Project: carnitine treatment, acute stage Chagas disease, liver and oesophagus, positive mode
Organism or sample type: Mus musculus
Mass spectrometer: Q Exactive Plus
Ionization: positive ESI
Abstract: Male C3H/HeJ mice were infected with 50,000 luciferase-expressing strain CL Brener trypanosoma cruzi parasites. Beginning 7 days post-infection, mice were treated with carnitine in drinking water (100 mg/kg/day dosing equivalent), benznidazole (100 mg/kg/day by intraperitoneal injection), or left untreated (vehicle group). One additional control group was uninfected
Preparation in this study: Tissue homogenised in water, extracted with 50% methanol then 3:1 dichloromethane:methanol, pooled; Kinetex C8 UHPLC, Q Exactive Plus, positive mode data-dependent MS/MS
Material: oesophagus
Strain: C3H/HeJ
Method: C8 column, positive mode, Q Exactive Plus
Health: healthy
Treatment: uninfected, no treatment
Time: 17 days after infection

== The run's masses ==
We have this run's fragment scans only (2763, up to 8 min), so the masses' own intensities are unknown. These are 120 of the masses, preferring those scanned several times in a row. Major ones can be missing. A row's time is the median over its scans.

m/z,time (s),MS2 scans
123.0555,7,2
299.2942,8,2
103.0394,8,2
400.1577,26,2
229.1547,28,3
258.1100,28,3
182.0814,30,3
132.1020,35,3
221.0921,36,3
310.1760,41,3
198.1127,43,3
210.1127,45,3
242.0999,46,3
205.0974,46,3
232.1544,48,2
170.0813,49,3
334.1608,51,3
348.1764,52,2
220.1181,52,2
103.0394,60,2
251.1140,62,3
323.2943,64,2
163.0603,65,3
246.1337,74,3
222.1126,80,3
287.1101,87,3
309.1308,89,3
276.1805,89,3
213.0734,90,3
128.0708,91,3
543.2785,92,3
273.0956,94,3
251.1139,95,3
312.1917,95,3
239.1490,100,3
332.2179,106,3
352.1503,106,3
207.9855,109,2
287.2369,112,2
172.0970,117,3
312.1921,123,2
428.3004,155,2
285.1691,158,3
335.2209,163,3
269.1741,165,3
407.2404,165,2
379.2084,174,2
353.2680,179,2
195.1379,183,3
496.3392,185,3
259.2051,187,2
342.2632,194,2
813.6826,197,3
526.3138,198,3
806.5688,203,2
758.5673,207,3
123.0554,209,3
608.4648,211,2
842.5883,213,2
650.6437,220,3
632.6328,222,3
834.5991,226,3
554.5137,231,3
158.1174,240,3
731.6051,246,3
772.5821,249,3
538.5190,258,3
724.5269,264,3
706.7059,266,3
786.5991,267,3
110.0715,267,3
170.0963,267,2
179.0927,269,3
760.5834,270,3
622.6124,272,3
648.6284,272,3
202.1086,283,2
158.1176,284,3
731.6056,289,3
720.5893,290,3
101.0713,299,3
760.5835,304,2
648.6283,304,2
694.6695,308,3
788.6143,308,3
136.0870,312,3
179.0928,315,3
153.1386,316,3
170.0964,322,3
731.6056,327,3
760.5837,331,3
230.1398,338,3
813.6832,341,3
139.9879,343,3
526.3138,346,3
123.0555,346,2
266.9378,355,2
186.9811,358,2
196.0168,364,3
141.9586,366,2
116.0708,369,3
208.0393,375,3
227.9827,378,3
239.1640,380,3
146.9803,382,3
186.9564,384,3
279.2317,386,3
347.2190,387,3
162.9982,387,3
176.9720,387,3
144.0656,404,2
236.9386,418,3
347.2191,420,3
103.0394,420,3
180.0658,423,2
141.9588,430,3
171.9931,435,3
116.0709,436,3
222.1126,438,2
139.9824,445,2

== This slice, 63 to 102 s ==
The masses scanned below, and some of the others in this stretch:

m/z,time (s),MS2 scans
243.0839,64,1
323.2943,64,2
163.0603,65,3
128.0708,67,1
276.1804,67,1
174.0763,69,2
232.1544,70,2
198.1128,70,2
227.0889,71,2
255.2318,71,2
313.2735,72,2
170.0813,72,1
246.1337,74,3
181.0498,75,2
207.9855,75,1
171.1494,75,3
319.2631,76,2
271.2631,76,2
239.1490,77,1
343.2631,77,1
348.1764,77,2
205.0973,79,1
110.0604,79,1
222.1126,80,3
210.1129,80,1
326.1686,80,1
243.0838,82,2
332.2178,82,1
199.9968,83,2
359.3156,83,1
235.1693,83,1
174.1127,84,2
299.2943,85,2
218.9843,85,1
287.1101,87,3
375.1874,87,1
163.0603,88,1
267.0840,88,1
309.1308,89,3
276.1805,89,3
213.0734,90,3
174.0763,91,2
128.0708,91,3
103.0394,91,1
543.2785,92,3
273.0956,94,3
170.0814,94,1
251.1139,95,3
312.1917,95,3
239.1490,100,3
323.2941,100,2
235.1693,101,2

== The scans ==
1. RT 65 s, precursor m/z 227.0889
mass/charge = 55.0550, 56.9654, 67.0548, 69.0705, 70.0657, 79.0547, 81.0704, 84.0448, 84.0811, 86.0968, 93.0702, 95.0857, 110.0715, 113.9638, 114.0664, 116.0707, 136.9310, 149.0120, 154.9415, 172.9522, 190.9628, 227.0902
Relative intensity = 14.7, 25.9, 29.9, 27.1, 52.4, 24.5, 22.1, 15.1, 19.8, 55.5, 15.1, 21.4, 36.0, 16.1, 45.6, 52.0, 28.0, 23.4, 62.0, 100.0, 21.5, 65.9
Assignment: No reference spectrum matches. No formula scored well. By mass alone: 116.0707 C5H10NO2+, 114.0664 C4H8N3O+, 110.0715 C5H8N3+, 95.0857 C7H11+, 84.0811 C5H10N+, 84.0448 C4H6NO+, 81.0704 C6H9+, 70.0657 C4H8N+, 69.0705 C5H9+, 67.0548 C5H7+, 55.0550 C4H7+. Often a marker: 110.0715 (histidine immonium), 84.0811 (lysine or pipecolate immonium), 84.0448 (glutamate or glutamine fragment); isomers are possible.

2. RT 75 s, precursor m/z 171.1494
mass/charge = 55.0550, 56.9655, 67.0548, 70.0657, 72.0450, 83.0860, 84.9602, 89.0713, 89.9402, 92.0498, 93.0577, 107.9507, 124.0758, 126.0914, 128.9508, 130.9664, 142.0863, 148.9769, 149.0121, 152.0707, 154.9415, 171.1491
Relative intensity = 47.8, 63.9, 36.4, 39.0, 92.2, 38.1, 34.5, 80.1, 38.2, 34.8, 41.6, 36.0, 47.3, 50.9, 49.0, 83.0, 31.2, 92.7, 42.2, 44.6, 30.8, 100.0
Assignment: Ion formula probably C9H19N2O+. A better scan would help confirm this.

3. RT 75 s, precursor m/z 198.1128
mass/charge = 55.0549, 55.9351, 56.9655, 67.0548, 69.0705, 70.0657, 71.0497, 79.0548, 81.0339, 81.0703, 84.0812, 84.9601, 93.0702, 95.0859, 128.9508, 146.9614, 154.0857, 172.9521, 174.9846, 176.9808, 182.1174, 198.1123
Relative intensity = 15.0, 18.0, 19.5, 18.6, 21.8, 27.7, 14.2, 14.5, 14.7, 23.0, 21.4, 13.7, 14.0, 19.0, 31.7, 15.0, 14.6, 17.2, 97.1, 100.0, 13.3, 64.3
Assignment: Ion formula C10H16NO3+; adduct and structure open.

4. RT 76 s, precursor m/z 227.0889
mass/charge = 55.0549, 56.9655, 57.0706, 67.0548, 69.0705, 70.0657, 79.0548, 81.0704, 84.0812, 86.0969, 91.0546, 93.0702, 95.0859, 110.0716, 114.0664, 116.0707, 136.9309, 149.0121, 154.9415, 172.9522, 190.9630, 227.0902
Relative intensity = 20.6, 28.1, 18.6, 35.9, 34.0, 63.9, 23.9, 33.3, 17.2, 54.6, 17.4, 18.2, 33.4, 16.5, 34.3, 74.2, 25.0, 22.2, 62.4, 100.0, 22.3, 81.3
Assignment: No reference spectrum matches. No formula scored well. By mass alone: 116.0707 C5H10NO2+, 114.0664 C4H8N3O+, 110.0716 C5H8N3+, 95.0859 C7H11+, 91.0546 C7H7+, 84.0812 C5H10N+, 81.0704 C6H9+, 70.0657 C4H8N+, 69.0705 C5H9+, 67.0548 C5H7+, 57.0706 C4H9+, 55.0549 C4H7+. Often a marker: 110.0716 (histidine immonium), 91.0546 (benzyl or tropylium), 84.0812 (lysine or pipecolate immonium); isomers are possible.

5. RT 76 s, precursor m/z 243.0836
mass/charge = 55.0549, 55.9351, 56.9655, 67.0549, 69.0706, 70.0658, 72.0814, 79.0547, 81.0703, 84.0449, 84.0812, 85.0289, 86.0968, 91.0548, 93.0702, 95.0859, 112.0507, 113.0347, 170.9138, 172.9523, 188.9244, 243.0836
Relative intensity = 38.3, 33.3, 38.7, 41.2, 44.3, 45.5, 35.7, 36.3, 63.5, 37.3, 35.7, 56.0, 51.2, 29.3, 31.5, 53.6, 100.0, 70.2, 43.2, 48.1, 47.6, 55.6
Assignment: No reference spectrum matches. Candidate ion formulas, none certain: C7H11N6O4+ 0.12. By mass alone: 113.0347 C4H5N2O2+, 112.0507 C4H6N3O+, 93.0702 C7H9+, 91.0548 C7H7+, 85.0289 C4H5O2+, 81.0703 C6H9+, 79.0547 C6H7+, 69.0706 C5H9+, 67.0549 C5H7+, 55.0549 C4H7+. Often a marker: 91.0548 (benzyl or tropylium); isomers are possible.

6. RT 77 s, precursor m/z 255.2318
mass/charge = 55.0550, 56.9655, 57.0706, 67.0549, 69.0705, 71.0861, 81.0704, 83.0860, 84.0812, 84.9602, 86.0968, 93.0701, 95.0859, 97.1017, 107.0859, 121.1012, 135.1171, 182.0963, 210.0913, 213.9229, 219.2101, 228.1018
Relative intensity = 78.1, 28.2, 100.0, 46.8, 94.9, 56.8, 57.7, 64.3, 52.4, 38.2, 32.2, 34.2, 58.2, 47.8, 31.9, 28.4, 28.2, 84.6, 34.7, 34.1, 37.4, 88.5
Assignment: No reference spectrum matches. No formula scored well. By mass alone: 97.1017 C7H13+, 95.0859 C7H11+, 83.0860 C6H11+, 81.0704 C6H9+, 71.0861 C5H11+, 69.0705 C5H9+, 67.0549 C5H7+, 57.0706 C4H9+, 55.0550 C4H7+.

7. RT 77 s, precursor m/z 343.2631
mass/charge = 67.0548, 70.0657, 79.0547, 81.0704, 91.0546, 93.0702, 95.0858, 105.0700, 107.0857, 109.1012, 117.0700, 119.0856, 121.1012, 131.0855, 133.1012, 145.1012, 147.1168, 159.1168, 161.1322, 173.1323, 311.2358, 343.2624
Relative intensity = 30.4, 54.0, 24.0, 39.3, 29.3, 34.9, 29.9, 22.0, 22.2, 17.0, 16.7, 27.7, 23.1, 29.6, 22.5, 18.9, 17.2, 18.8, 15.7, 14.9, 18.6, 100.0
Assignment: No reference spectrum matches. No formula scored well. By mass alone: 173.1323 C13H17+, 161.1322 C12H17+, 159.1168 C12H15+, 147.1168 C11H15+, 145.1012 C11H13+, 133.1012 C10H13+, 131.0855 C10H11+, 119.0856 C9H11+, 117.0700 C9H9+, 109.1012 C8H13+, 107.0857 C8H11+, 105.0700 C8H9+, 95.0858 C7H11+, 93.0702 C7H9+, 91.0546 C7H7+, 81.0704 C6H9+, 79.0547 C6H7+, 70.0657 C4H8N+, 67.0548 C5H7+. Often a marker: 91.0546 (benzyl or tropylium), 70.0657 (proline immonium); isomers are possible.

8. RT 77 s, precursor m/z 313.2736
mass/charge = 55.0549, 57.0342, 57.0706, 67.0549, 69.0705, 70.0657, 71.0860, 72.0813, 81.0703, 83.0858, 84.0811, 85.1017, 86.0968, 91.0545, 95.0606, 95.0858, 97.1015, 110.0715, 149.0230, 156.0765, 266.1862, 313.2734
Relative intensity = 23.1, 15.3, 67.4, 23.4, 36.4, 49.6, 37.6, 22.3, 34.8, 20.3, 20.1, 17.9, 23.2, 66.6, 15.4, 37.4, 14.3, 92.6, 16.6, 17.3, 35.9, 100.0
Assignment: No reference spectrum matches. No formula scored well. By mass alone: 110.0715 C5H8N3+, 97.1015 C7H13+, 95.0858 C7H11+, 95.0606 C5H7N2+, 91.0545 C7H7+, 86.0968 C5H12N+, 85.1017 C6H13+, 84.0811 C5H10N+, 83.0858 C6H11+, 81.0703 C6H9+, 72.0813 C4H10N+, 71.0860 C5H11+, 70.0657 C4H8N+, 69.0705 C5H9+, 67.0549 C5H7+, 57.0706 C4H9+, 57.0342 C3H5O+, 55.0549 C4H7+. Often a marker: 110.0715 (histidine immonium), 91.0545 (benzyl or tropylium), 86.0968 (leucine or isoleucine immonium); isomers are possible.

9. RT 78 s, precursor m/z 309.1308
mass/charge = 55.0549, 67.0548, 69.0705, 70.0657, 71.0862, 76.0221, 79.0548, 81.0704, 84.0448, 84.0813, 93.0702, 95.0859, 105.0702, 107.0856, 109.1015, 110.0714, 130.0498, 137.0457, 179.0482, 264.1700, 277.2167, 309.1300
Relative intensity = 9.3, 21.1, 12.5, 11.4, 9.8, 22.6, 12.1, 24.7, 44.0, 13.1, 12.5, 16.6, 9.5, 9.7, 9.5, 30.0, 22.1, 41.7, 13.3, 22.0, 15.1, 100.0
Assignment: Ion formula probably C12H17N6O4+. This ion alone may not settle the call. Confidence 0.75.
Assigned peaks:
- m/z 55.0549 C4H7+
- m/z 67.0548 C5H7+
- m/z 69.0705 C5H9+
- m/z 70.0657 C4H8N+
- m/z 71.0862 C5H11+
- m/z 79.0548 C6H7+
- m/z 81.0704 C6H9+
- m/z 84.0448 C4H6NO+
- m/z 84.0813 C5H10N+
- m/z 93.0702 C7H9+
- m/z 95.0859 C7H11+
- m/z 105.0702 C8H9+
- m/z 107.0856 C8H11+
- m/z 109.1015 C8H13+
- m/z 110.0714 C5H8N3+
- m/z 130.0498 C5H8NO3+
- m/z 137.0457 C5H5N4O+
- m/z 309.1300 precursor

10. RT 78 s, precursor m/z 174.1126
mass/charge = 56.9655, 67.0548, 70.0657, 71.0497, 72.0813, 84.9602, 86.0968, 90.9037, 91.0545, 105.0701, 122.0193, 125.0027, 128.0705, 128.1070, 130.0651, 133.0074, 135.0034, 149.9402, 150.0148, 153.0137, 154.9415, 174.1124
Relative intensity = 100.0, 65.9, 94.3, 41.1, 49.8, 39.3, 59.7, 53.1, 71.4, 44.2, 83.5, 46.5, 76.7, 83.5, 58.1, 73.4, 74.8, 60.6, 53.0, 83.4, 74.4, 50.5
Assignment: C8H16NO3+; most likely C8H15NO3 as [M+H]+. No structure assigned.

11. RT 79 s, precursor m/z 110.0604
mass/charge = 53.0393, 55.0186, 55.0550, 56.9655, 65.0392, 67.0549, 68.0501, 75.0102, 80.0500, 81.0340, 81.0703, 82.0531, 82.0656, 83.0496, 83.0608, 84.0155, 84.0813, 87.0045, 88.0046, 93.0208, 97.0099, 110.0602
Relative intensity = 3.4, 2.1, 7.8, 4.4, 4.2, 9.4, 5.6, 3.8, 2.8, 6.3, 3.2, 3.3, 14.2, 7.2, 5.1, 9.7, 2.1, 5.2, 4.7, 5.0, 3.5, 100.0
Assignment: Ion formula probably C6H8NO+. A better scan would help confirm this. Confidence 0.85.
Assigned peaks:
- m/z 53.0393 C4H5+ (C2H3NO lost)
- m/z 55.0186 C3H3O+ (C3H5N lost)
- m/z 55.0550 C4H7+ (C2HNO lost)
- m/z 65.0392 C5H5+ (CH3NO lost)
- m/z 67.0549 C5H7+ (HNCO lost)
- m/z 68.0501 C4H6N+ (C2H2O lost)
- m/z 80.0500 C5H6N+ (CH2O lost)
- m/z 81.0340 C5H5O+ (CH3N lost)
- m/z 82.0656 C5H8N+ (CO lost)
- m/z 83.0496 C5H7O+ (HCN lost)
- m/z 110.0602 precursor

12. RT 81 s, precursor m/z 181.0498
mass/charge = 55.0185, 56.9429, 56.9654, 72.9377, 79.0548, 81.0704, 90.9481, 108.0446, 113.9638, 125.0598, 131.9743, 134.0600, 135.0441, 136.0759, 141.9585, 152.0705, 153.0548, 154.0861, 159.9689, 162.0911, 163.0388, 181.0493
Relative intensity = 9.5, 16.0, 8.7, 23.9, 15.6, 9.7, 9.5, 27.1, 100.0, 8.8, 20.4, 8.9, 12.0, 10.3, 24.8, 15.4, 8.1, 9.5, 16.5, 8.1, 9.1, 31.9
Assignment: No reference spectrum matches. No formula scored well. Losses from the precursor: CH2O2 to 135.0441. By mass alone: 153.0548 C8H9O3+, 125.0598 C7H9O2+, 108.0446 C6H6NO+, 79.0548 C6H7+, 55.0185 C3H3O+.

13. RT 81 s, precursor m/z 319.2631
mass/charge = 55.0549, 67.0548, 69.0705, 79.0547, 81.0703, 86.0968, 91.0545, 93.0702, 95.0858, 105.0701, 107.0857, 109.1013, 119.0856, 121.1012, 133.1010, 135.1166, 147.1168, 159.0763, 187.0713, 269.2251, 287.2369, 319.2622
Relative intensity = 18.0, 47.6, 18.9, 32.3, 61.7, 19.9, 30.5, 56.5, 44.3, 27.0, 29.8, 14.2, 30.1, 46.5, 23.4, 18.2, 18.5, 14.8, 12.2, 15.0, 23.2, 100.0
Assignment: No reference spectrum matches. No formula scored well. Losses from the precursor: CH4O to 287.2369. By mass alone: 147.1168 C11H15+, 135.1166 C10H15+, 133.1010 C10H13+, 119.0856 C9H11+, 109.1013 C8H13+, 107.0857 C8H11+, 105.0701 C8H9+, 95.0858 C7H11+, 93.0702 C7H9+, 91.0545 C7H7+, 86.0968 C5H12N+, 81.0703 C6H9+, 79.0547 C6H7+, 69.0705 C5H9+, 67.0548 C5H7+, 55.0549 C4H7+. Often a marker: 91.0545 (benzyl or tropylium), 86.0968 (leucine or isoleucine immonium); isomers are possible.

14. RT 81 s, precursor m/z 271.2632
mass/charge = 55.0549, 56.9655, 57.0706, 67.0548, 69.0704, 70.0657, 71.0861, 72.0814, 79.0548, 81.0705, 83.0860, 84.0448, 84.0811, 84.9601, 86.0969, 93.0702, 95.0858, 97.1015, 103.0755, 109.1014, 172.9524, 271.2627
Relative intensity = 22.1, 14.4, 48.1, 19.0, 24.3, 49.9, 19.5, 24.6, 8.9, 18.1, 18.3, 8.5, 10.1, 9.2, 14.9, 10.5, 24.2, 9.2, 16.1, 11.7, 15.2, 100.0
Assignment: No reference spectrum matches. No formula scored well. By mass alone: 103.0755 C5H11O2+, 97.1015 C7H13+, 83.0860 C6H11+, 71.0861 C5H11+, 70.0657 C4H8N+, 69.0704 C5H9+, 67.0548 C5H7+, 57.0706 C4H9+, 55.0549 C4H7+. Often a marker: 70.0657 (proline immonium); isomers are possible.

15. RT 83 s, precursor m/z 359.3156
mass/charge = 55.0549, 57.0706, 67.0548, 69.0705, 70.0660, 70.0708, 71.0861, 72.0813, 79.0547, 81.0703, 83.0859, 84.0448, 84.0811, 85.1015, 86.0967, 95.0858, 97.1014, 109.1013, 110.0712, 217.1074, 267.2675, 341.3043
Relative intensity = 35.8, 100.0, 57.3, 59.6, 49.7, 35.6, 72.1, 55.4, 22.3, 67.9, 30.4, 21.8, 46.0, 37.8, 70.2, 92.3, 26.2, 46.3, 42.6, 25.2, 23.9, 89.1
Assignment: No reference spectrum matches. No formula scored well. By mass alone: 110.0712 C5H8N3+, 109.1013 C8H13+, 97.1014 C7H13+, 95.0858 C7H11+, 86.0967 C5H12N+, 85.1015 C6H13+, 84.0811 C5H10N+, 84.0448 C4H6NO+, 83.0859 C6H11+, 81.0703 C6H9+, 79.0547 C6H7+, 72.0813 C4H10N+, 71.0861 C5H11+, 70.0660 C4H8N+, 69.0705 C5H9+, 67.0548 C5H7+, 57.0706 C4H9+, 55.0549 C4H7+. Often a marker: 110.0712 (histidine immonium), 86.0967 (leucine or isoleucine immonium), 84.0811 (lysine or pipecolate immonium); isomers are possible.

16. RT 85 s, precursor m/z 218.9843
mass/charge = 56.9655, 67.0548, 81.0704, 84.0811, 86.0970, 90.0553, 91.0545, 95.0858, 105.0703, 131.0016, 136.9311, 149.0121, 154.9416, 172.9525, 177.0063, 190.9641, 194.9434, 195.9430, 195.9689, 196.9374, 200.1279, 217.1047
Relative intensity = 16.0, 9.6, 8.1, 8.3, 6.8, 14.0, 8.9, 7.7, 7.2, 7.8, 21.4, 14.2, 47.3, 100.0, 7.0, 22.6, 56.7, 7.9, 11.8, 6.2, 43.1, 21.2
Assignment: Reads as inorganic or metal-containing ion. A better scan would help confirm this. Confidence 0.78.

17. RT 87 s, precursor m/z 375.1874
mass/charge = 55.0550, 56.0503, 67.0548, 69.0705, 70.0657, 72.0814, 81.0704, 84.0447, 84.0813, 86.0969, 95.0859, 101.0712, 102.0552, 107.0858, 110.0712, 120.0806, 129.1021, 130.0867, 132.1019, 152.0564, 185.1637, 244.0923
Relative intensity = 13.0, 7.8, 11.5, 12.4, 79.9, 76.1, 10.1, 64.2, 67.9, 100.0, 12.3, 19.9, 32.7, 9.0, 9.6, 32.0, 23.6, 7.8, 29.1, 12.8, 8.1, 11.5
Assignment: C15H27N4O7+; most likely C15H26N4O7 as [M+H]+. No structure assigned. Confidence 0.77.
Assigned peaks:
- m/z 55.0550 C4H7+
- m/z 56.0503 C3H6N+
- m/z 67.0548 C5H7+
- m/z 69.0705 C5H9+
- m/z 70.0657 C4H8N+
- m/z 72.0814 C4H10N+
- m/z 81.0704 C6H9+
- m/z 84.0447 C4H6NO+
- m/z 84.0813 C5H10N+
- m/z 86.0969 C5H12N+
- m/z 95.0859 C7H11+
- m/z 101.0712 C4H9N2O+
- m/z 102.0552 C4H8NO2+
- m/z 107.0858 C8H11+
- m/z 110.0712 C5H8N3+
- m/z 120.0806 C8H10N+
- m/z 129.1021 C6H13N2O+
- m/z 130.0867 C6H12NO2+
- m/z 132.1019 C6H14NO2+
- m/z 152.0564 C4H10NO5+
- m/z 244.0923 C9H14N3O5+
Chance of each structure for C15H26N4O7 [M+H]+:
- Gln-Asp-Ile, CCC(C)C(NC(=O)C(CC(=O)O)NC(=O)C(N)CCC(N)=O)C(=O)O, p=7%
- Asn-Glu-Ile, CCC(C)C(NC(=O)C(CCC(=O)O)NC(=O)C(N)CC(N)=O)C(=O)O, p=3%
- none of these, p=90%

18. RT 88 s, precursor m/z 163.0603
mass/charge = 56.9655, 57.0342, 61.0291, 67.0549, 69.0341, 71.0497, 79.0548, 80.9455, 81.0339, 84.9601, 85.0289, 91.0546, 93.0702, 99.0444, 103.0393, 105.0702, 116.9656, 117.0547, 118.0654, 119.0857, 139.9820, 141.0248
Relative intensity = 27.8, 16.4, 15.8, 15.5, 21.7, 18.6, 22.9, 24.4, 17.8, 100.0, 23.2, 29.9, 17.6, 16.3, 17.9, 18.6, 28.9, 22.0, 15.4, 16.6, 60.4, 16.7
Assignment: Ion formula probably C6H11O5+. Some main peaks are unassigned, so the spectrum may be mixed.

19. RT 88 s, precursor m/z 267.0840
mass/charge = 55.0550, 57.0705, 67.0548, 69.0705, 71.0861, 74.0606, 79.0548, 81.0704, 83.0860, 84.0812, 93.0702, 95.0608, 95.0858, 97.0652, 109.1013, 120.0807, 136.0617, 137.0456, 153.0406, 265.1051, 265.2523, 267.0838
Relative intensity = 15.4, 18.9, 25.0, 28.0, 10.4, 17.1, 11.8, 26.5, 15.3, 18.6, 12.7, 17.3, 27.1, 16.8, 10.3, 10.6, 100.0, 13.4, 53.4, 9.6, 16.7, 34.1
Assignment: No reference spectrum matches. No formula scored well. By mass alone: 120.0807 C8H10N+, 109.1013 C8H13+, 97.0652 C6H9O+, 95.0858 C7H11+, 95.0608 C5H7N2+, 93.0702 C7H9+, 84.0812 C5H10N+, 83.0860 C6H11+, 81.0704 C6H9+, 79.0548 C6H7+, 74.0606 C3H8NO+, 71.0861 C5H11+, 69.0705 C5H9+, 67.0548 C5H7+, 57.0705 C4H9+, 55.0550 C4H7+. Often a marker: 84.0812 (lysine or pipecolate immonium); isomers are possible.

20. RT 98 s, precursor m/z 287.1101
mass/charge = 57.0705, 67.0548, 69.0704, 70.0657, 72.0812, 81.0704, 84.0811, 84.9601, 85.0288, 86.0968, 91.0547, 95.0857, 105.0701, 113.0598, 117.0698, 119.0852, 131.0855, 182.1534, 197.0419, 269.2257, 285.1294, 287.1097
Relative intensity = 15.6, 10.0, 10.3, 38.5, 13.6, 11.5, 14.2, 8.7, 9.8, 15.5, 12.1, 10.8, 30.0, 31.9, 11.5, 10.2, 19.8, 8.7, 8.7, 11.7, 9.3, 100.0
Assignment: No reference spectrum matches. No formula scored well. By mass alone: 131.0855 C10H11+, 119.0852 C9H11+, 117.0698 C9H9+, 113.0598 C6H9O2+, 105.0701 C8H9+, 95.0857 C7H11+, 91.0547 C7H7+, 86.0968 C5H12N+, 85.0288 C4H5O2+, 84.0811 C5H10N+, 81.0704 C6H9+, 72.0812 C4H10N+, 70.0657 C4H8N+, 69.0704 C5H9+, 67.0548 C5H7+, 57.0705 C4H9+. Often a marker: 91.0547 (benzyl or tropylium), 86.0968 (leucine or isoleucine immonium), 84.0811 (lysine or pipecolate immonium); isomers are possible.

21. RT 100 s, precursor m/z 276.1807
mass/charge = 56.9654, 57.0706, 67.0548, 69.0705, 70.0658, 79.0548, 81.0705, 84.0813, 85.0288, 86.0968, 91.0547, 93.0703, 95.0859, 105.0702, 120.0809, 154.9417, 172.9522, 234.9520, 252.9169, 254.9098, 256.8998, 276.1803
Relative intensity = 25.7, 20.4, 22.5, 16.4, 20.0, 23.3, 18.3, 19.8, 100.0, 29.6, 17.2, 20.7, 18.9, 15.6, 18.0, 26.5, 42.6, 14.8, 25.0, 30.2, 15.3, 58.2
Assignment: Level 3: CAR 6:0;O | C13H25NO5 | [M+H]+.
Assigned peaks:
- m/z 57.0706 C4H9+
- m/z 67.0548 C5H7+
- m/z 69.0705 C5H9+
- m/z 70.0658 C4H8N+
- m/z 79.0548 C6H7+
- m/z 81.0705 C6H9+
- m/z 84.0813 C5H10N+
- m/z 85.0288 C4H5O2+
- m/z 86.0968 C5H12N+
- m/z 91.0547 C7H7+
- m/z 93.0703 C7H9+
- m/z 95.0859 C7H11+
- m/z 105.0702 C8H9+
- m/z 120.0809 C8H10N+
- m/z 276.1803 precursor

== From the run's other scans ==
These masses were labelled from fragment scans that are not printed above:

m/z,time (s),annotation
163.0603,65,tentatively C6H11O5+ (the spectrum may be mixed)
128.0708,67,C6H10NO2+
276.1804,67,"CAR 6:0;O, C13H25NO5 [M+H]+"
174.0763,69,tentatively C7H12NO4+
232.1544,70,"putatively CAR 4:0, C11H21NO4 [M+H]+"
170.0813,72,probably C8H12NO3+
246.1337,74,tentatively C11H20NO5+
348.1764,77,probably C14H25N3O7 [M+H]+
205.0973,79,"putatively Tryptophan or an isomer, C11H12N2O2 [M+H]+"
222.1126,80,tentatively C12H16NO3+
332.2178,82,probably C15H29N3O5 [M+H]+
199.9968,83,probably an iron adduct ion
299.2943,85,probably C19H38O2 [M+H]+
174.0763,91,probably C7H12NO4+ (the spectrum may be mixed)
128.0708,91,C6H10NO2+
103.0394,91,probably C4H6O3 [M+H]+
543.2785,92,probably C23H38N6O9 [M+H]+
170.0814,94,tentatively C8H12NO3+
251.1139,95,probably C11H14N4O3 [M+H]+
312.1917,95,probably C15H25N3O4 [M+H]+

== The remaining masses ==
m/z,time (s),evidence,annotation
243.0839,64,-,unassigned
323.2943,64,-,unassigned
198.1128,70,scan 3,probably C10H16NO3+
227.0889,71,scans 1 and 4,unassigned
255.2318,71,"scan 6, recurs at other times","unassigned (perhaps background, or a peak's tail)"
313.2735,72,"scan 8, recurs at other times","unassigned (perhaps background, or a peak's tail)"
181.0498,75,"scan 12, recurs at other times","unassigned (perhaps background, or a peak's tail)"
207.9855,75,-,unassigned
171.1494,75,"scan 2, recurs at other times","tentatively C9H19N2O+ (perhaps background, or a peak's tail)"
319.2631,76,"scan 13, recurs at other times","unassigned (perhaps background, or a peak's tail)"
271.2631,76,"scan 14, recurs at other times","unassigned (perhaps background, or a peak's tail)"
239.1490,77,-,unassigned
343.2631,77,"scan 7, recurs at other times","unassigned (perhaps background, or a peak's tail)"
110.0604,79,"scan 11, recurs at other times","tentatively C6H8NO+ (perhaps background, or a peak's tail)"
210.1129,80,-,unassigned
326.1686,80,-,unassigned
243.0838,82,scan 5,unassigned
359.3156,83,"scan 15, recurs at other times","unassigned (perhaps background, or a peak's tail)"
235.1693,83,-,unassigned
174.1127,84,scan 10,probably C8H15NO3 [M+H]+
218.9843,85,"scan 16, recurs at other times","probably an inorganic or metal-containing ion (perhaps background, or a peak's tail)"
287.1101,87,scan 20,unassigned
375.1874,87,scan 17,probably C15H26N4O7 [M+H]+
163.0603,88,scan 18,tentatively C6H11O5+ (the spectrum may be mixed)
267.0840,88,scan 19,unassigned
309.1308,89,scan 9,tentatively C12H17N6O4+
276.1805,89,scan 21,"CAR 6:0;O, C13H25NO5 [M+H]+"
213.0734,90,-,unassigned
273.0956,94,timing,probably [M+Na]+ of the molecule that gives 251.1139 (C11H14N4O3)
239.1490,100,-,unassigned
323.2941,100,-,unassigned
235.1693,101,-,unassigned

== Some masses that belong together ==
- At 95 s, 2 masses probably come from one molecule, C11H14N4O3: 251.1139 [M+H]+ and 273.0956 [M+Na]+.